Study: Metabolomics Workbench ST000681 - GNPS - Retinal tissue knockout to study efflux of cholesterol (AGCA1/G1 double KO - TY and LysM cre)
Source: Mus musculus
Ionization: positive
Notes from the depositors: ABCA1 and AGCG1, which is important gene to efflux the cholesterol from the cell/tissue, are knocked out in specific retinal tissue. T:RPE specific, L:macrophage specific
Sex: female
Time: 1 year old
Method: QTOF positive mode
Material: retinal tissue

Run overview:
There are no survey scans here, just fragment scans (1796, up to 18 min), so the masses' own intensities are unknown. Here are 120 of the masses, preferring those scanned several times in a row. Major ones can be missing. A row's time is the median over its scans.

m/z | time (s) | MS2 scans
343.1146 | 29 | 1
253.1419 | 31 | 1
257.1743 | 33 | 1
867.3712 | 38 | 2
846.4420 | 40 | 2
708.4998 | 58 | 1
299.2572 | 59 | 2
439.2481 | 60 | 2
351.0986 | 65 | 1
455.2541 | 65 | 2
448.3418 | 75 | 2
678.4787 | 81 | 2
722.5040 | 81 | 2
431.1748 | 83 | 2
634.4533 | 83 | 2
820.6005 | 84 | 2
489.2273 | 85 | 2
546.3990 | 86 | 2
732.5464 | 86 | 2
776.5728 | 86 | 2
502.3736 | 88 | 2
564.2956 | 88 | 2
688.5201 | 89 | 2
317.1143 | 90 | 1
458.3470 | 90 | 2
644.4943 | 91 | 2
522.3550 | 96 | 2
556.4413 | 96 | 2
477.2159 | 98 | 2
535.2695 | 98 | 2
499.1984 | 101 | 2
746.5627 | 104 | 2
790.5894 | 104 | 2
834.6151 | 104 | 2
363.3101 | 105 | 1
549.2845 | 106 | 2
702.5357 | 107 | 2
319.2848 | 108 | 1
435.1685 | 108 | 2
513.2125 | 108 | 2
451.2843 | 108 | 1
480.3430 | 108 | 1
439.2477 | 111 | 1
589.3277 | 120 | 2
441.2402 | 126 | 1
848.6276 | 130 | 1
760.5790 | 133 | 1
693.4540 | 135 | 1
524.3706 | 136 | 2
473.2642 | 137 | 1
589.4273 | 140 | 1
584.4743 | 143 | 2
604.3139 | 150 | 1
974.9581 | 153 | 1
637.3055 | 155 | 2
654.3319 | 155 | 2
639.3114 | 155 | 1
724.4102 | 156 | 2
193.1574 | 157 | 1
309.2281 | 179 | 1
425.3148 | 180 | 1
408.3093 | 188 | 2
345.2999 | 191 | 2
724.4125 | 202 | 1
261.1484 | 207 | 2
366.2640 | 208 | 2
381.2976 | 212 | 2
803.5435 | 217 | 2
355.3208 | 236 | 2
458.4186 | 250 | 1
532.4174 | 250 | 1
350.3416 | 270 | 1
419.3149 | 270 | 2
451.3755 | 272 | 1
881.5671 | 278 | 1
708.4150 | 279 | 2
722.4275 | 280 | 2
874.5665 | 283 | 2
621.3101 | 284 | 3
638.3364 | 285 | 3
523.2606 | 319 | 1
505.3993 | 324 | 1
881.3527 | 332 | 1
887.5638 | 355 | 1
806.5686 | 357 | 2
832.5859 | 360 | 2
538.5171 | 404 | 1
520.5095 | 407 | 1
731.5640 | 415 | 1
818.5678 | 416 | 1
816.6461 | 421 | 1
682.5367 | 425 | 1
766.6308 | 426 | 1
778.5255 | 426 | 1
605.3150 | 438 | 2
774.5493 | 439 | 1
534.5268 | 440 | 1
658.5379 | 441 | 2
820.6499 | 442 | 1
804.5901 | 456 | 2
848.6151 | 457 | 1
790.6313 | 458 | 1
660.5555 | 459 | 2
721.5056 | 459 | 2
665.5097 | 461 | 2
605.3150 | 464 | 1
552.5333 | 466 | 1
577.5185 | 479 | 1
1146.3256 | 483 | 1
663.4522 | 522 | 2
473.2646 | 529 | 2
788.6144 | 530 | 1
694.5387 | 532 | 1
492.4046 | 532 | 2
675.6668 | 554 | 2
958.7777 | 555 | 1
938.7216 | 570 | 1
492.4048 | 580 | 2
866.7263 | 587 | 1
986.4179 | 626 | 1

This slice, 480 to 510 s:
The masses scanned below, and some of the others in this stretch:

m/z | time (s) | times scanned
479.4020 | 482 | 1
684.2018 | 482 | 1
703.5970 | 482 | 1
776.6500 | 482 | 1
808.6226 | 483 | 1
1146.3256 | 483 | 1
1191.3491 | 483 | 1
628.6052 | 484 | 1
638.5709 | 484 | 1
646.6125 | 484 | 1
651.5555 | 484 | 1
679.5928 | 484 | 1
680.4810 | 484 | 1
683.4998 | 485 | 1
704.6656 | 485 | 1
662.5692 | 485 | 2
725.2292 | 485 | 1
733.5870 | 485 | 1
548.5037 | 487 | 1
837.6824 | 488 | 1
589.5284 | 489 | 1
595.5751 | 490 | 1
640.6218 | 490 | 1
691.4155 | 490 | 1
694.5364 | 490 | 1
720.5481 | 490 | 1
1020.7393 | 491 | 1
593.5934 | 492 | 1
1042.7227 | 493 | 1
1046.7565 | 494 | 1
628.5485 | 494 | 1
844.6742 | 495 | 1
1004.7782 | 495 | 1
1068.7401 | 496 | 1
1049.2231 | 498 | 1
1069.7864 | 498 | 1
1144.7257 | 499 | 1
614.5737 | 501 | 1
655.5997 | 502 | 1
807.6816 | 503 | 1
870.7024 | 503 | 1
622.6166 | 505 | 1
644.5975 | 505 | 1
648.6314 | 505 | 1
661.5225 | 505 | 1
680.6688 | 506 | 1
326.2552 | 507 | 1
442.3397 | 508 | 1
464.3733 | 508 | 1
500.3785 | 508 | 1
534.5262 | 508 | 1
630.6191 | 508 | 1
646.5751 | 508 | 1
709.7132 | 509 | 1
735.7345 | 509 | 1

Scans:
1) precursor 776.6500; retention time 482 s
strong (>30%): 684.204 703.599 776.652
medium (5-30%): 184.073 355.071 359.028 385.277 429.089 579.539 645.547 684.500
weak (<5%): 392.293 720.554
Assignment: Best ion formula, uncertain: C44H91NO7P+. A better scan would help confirm this.

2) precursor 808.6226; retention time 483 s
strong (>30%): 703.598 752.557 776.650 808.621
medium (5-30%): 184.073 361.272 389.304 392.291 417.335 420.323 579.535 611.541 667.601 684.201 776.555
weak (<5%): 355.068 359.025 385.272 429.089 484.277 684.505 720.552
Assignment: Best ion formula, uncertain: C47H87NO7P+. Likely class: Glycerophospholipids.
Peak formulas, by exact mass:
- 184.073 = C5H15NO4P+
- 361.272 = C23H37O3+
- 389.304 = C25H41O3+
- 392.291 = C20H43NO4P+
- 417.335 = C27H45O3+
- 420.323 = C22H47NO4P+
- 579.535 = C37H71O4+
- 667.601 = C45H79O3+
- 703.598 = C41H84O6P+
- 752.557 = C43H79NO7P+ loss of C4H8
- 808.621 = C47H87NO7P+ (precursor)

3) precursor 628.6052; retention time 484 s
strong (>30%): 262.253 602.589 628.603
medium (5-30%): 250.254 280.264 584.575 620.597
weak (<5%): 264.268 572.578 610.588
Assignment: A weak lead: Cer 42:3;O2, C42H79NO3, [M+H-H2O]+.
Peak formulas, by exact mass:
- 250.254 = C17H32N+
- 262.253 = C18H32N+
- 264.268 = C18H34N+
- 280.264 = C18H34NO+
- 584.575 = C40H74NO+ loss of C2H4O
- 602.589 = C40H76NO2+ loss of C2H2
- 628.603 = C42H78NO2+ (precursor)

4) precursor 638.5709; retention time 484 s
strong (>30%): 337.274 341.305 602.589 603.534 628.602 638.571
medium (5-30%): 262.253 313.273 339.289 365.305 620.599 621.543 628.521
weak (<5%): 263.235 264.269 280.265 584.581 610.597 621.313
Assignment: Ion formula C39H76NO5+; adduct and structure open. Likely class: Glycerolipids.
Peak formulas, by exact mass:
- 262.253 = C18H32N+
- 313.273 = C19H37O3+
- 337.274 = C21H37O3+
- 339.289 = C21H39O3+
- 341.305 = C21H41O3+
- 365.305 = C23H41O3+
- 603.534 = C39H71O4+ loss of H2O + NH3
- 621.543 = C39H73O5+ loss of NH3
- 638.571 = C39H76NO5+ (precursor)

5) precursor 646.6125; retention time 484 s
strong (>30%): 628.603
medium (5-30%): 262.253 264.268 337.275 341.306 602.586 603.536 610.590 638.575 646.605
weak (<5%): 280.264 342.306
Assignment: Ion formula C42H80NO3+; adduct and structure open. Likely class: Sphingolipids.
Peak formulas, by exact mass:
- 262.253 = C18H32N+
- 264.268 = C18H34N+
- 280.264 = C18H34NO+
- 341.306 = C21H41O3+
- 602.586 = C40H76NO2+ loss of C2H4O
- 610.590 = C42H76NO+ loss of 2 H2O
- 628.603 = C42H78NO2+ loss of H2O
- 646.605 = C42H80NO3+ (precursor)

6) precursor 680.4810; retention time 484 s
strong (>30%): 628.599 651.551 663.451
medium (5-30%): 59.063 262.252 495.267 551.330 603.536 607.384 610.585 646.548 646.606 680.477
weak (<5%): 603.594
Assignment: Likely Tris(2,4-di-tert-butylphenyl)phosphate, CC(C)(C)c1ccc(OP(=O)(Oc2ccc(C(C)(C)C)cc2C(C)(C)C)Oc2ccc(C(C)(C)C)cc2C(C)(C)C)c(C(C)(C)C)c1 (C42H63O4P, [M+NH4]+).

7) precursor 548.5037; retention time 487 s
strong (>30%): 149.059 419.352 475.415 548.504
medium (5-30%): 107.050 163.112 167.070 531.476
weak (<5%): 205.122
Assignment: Likely Irganox 1076, CCCCCCCCCCCCCCCCCCOC(=O)CCc1cc(C(C)(C)C)c(O)c(C(C)(C)C)c1 or a close isomer (C35H62O3, [M+NH4]+). Likely class: Fatty Acyls.
Peak formulas, by exact mass:
- 107.050 = C7H7O+
- 149.059 = C9H9O2+
- 163.112 = C11H15O+
- 167.070 = C9H11O3+
- 419.352 = C27H47O3+
- 475.415 = C31H55O3+ loss of C4H11N
- 531.476 = C35H63O3+ loss of NH3
- 548.504 = C35H66NO3+ (precursor)

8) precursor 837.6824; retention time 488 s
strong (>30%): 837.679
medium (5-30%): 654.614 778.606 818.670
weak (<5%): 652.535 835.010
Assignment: Ion C47H95N2NaO6P+, likely [M+Na]+ of C47H95N2O6P; structure open. Likely class: Sphingolipids.
Peak formulas, by exact mass:
- 778.606 = C44H86NNaO6P+ loss of C3H9N
- 837.679 = C47H95N2NaO6P+ (precursor)

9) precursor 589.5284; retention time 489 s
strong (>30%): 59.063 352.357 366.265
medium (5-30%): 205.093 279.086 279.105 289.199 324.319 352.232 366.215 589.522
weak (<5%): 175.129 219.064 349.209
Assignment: Best ion formula, uncertain: C37H69N2O3+. Another ion of the same compound would help confirm this. Some main peaks are unassigned, so the spectrum may be mixed.

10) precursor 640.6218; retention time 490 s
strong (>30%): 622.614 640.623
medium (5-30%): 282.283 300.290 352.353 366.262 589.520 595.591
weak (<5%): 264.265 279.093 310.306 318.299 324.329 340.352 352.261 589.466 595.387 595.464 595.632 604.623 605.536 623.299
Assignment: Ion C40H82NO4+, likely [M+H]+ of C40H81NO4; structure open. Likely class: Sphingolipids.
Peak formulas, by exact mass:
- 300.290 = C18H38NO2+
- 318.299 = C18H40NO3+
- 622.614 = C40H80NO3+ loss of H2O
- 640.623 = C40H82NO4+ (precursor)

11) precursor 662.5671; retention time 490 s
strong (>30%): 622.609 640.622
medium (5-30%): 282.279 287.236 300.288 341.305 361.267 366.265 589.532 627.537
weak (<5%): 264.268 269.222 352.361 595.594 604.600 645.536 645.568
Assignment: Best ion formula, uncertain: C41H76NO5+. A better scan would help confirm this. Some main peaks are unassigned, so the spectrum may be mixed.

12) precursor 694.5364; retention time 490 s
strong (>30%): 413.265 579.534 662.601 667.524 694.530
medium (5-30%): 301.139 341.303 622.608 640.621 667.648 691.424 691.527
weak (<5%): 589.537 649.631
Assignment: Ion formula C37H77NO8P+; adduct and structure open.

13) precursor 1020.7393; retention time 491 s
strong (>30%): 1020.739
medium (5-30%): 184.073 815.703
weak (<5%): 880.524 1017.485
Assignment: Probably PC 54:11, C62H102NO8P, as [M+H]+. Another ion of the same compound would help confirm this.
Peak formulas, by exact mass:
- 184.073 = C5H15NO4P+
- 1020.739 = C62H103NO8P+ (precursor)

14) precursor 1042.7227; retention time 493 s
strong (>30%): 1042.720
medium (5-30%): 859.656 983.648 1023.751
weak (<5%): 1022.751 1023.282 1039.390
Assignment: Elutes with scan 13, and the two masses fit one molecule, C62H102NO8P, as [M+H]+ there and [M+Na]+ here. That would make the ion C62H102NNaO8P+.
Peak formulas, by exact mass:
- 983.648 = C59H93NaO8P+ loss of C3H9N
- 1042.720 = C62H102NNaO8P+ (precursor)

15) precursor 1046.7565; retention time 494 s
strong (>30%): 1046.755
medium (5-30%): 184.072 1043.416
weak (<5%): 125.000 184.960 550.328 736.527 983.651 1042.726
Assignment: Ion C64H105NO8P+, likely [M+H]+ of C64H104NO8P; structure open.
Peak formulas, by exact mass:
- 125.000 = C2H6O4P+
- 184.072 = C5H15NO4P+
- 1046.755 = C64H105NO8P+ (precursor)

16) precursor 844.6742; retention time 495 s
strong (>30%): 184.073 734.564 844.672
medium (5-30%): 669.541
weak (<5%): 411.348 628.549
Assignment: [M+H]+ of PC 40:1, C48H94NO8P (rule-based lipid annotation). Only the total of carbons and double bonds is known.
Peak formulas, by exact mass:
- 184.073 = C5H15NO4P+
- 669.541 = C36H78O8P+
- 844.672 = C48H95NO8P+ (precursor)

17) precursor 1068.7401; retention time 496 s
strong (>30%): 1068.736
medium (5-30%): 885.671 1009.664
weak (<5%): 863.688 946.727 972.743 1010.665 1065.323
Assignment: Comes out with scan 15, and the two masses fit one molecule, C64H104NO8P, as [M+H]+ there and [M+Na]+ here. The ion is then C64H104NNaO8P+.
Peak formulas, by exact mass:
- 1009.664 = C61H95NaO8P+ loss of C3H9N
- 1068.736 = C64H104NNaO8P+ (precursor)

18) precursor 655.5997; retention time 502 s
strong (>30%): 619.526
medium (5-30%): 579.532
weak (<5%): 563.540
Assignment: Best ion formula, uncertain: C39H79N2O5+. Another ion of the same compound would help confirm this. Some main peaks are unassigned, so the spectrum may be mixed.

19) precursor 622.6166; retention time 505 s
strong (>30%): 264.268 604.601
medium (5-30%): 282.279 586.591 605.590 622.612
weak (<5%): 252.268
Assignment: Level 3: Cer 18:1;O2/22:0 | C40H79NO3 | [M+H]+. Double-bond positions are not determined.
Peak formulas, by exact mass:
- 264.268 = C18H34N+
- 282.279 = C18H36NO+
- 586.591 = C40H76NO+ loss of 2 H2O
- 604.601 = C40H78NO2+ loss of H2O
- 622.612 = C40H80NO3+ (precursor)

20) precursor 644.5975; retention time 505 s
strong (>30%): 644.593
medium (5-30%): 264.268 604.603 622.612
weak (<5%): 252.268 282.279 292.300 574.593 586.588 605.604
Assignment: Appears at about the same time as scan 19, and together they fit one molecule, C40H79NO3, as [M+H]+ there and [M+Na]+ here. So this ion is probably C40H79NNaO3+.
Peak formulas, by exact mass:
- 252.268 = C17H34N+
- 264.268 = C18H34N+
- 282.279 = C18H36NO+
- 604.603 = C40H78NO2+ loss of HNaO
- 644.593 = C40H79NNaO3+ (precursor)

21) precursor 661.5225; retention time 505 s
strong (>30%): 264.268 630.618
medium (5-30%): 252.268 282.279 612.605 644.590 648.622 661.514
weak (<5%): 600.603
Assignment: Reads as inorganic or metal-containing ion.

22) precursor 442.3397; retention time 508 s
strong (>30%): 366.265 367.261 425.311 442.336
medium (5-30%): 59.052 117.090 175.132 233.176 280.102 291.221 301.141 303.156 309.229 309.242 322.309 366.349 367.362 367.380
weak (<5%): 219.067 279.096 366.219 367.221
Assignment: Best ion formula, uncertain: C21H48NO8+. A better scan would help confirm this.

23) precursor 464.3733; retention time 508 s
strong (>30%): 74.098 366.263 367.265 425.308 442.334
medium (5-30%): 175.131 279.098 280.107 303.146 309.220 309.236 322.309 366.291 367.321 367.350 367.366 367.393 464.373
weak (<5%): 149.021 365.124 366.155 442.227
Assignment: Best ion formula, uncertain: C28H50NO4+. A better scan would help confirm this. Some main peaks are unassigned, so the spectrum may be mixed.

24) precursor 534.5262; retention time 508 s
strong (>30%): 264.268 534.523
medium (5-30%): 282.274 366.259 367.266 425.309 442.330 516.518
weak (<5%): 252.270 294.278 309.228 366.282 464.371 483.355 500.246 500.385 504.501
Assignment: Best ion formula, uncertain: C35H68NO2+.

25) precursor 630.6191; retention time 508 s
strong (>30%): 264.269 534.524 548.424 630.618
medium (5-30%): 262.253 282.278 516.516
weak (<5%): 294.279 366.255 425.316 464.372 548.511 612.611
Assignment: Best ion formula, uncertain: C42H80NO2+.
Peak formulas, by exact mass:
- 262.253 = C18H32N+
- 264.269 = C18H34N+
- 282.278 = C18H36NO+
- 294.279 = C19H36NO+
- 534.524 = C35H68NO2+ loss of C7H12
- 630.618 = C42H80NO2+ (precursor)

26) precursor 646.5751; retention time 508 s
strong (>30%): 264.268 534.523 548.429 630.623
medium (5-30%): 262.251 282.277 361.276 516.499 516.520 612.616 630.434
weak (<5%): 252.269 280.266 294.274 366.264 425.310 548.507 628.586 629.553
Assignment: Best ion formula, uncertain: C41H76NO4+. A better scan would help confirm this.

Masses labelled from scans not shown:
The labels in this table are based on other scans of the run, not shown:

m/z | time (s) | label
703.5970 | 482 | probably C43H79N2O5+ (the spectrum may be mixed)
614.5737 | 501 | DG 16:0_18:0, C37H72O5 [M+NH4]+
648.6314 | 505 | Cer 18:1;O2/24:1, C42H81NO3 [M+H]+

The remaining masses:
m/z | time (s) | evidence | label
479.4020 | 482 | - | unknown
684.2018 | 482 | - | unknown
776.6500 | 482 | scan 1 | tentatively C44H91NO7P+
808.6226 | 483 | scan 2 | tentatively C47H87NO7P+
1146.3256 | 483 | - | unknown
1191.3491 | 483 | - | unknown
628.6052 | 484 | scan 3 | tentatively Cer 42:3;O2, C42H79NO3 [M+H-H2O]+
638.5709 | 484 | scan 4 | C39H76NO5+
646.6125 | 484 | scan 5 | C42H80NO3+
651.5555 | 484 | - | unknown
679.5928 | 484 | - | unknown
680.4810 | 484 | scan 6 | likely Tris(2,4-di-tert-butylphenyl)phosphate, C42H63O4P [M+NH4]+, usually a lab contaminant
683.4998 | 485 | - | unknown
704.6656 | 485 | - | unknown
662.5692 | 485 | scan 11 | tentatively C41H76NO5+ (the spectrum may be mixed)
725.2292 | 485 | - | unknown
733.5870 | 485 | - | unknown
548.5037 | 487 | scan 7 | likely Irganox 1076 or an isomer, C35H62O3 [M+NH4]+, usually a lab contaminant
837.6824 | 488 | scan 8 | probably C47H95N2O6P [M+Na]+
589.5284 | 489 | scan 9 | tentatively C37H69N2O3+ (the spectrum may be mixed)
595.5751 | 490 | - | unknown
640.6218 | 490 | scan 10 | probably C40H81NO4 [M+H]+
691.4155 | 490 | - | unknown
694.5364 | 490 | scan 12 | probably C37H77NO8P+
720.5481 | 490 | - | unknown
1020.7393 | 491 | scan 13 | likely PC 54:11, C62H102NO8P [M+H]+
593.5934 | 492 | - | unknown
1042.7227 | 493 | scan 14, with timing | probably [M+Na]+ of the molecule that gives 1020.7393 (likely PC 54:11)
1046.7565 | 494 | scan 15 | probably C64H104NO8P [M+H]+
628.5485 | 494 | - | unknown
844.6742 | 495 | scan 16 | PC 40:1, C48H94NO8P [M+H]+
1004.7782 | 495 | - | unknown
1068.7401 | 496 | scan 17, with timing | probably [M+Na]+ of the molecule that gives 1046.7565 (C64H104NO8P)
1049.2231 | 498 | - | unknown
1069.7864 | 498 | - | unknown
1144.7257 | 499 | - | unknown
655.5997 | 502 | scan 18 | tentatively C39H79N2O5+ (the spectrum may be mixed)
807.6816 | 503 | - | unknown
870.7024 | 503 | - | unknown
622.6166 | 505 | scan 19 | Cer 18:1;O2/22:0, C40H79NO3 [M+H]+
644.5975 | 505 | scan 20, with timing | probably [M+Na]+ of the molecule that gives 622.6166 (Cer 18:1;O2/22:0)
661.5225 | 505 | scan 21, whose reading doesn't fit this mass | unknown
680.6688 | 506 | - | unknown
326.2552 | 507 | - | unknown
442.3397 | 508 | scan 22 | tentatively C21H48NO8+
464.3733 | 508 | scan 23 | tentatively C28H50NO4+ (the spectrum may be mixed)
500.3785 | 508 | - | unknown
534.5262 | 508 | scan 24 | tentatively C35H68NO2+
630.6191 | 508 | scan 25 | tentatively C42H80NO2+
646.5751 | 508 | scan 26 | tentatively C41H76NO4+
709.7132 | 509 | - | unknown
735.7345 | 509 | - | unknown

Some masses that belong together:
- At 491 s, 2 masses probably come from one molecule, likely PC 54:11 (C62H102NO8P): 1020.7393 [M+H]+ and 1042.7227 [M+Na]+.
- At 494 s, 2 masses probably come from one molecule, C64H104NO8P: 1046.7565 [M+H]+ and 1068.7401 [M+Na]+.
- At 505 s, 2 masses probably come from one molecule, Cer 18:1;O2/22:0 (C40H79NO3): 622.6166 [M+H]+ and 644.5975 [M+Na]+.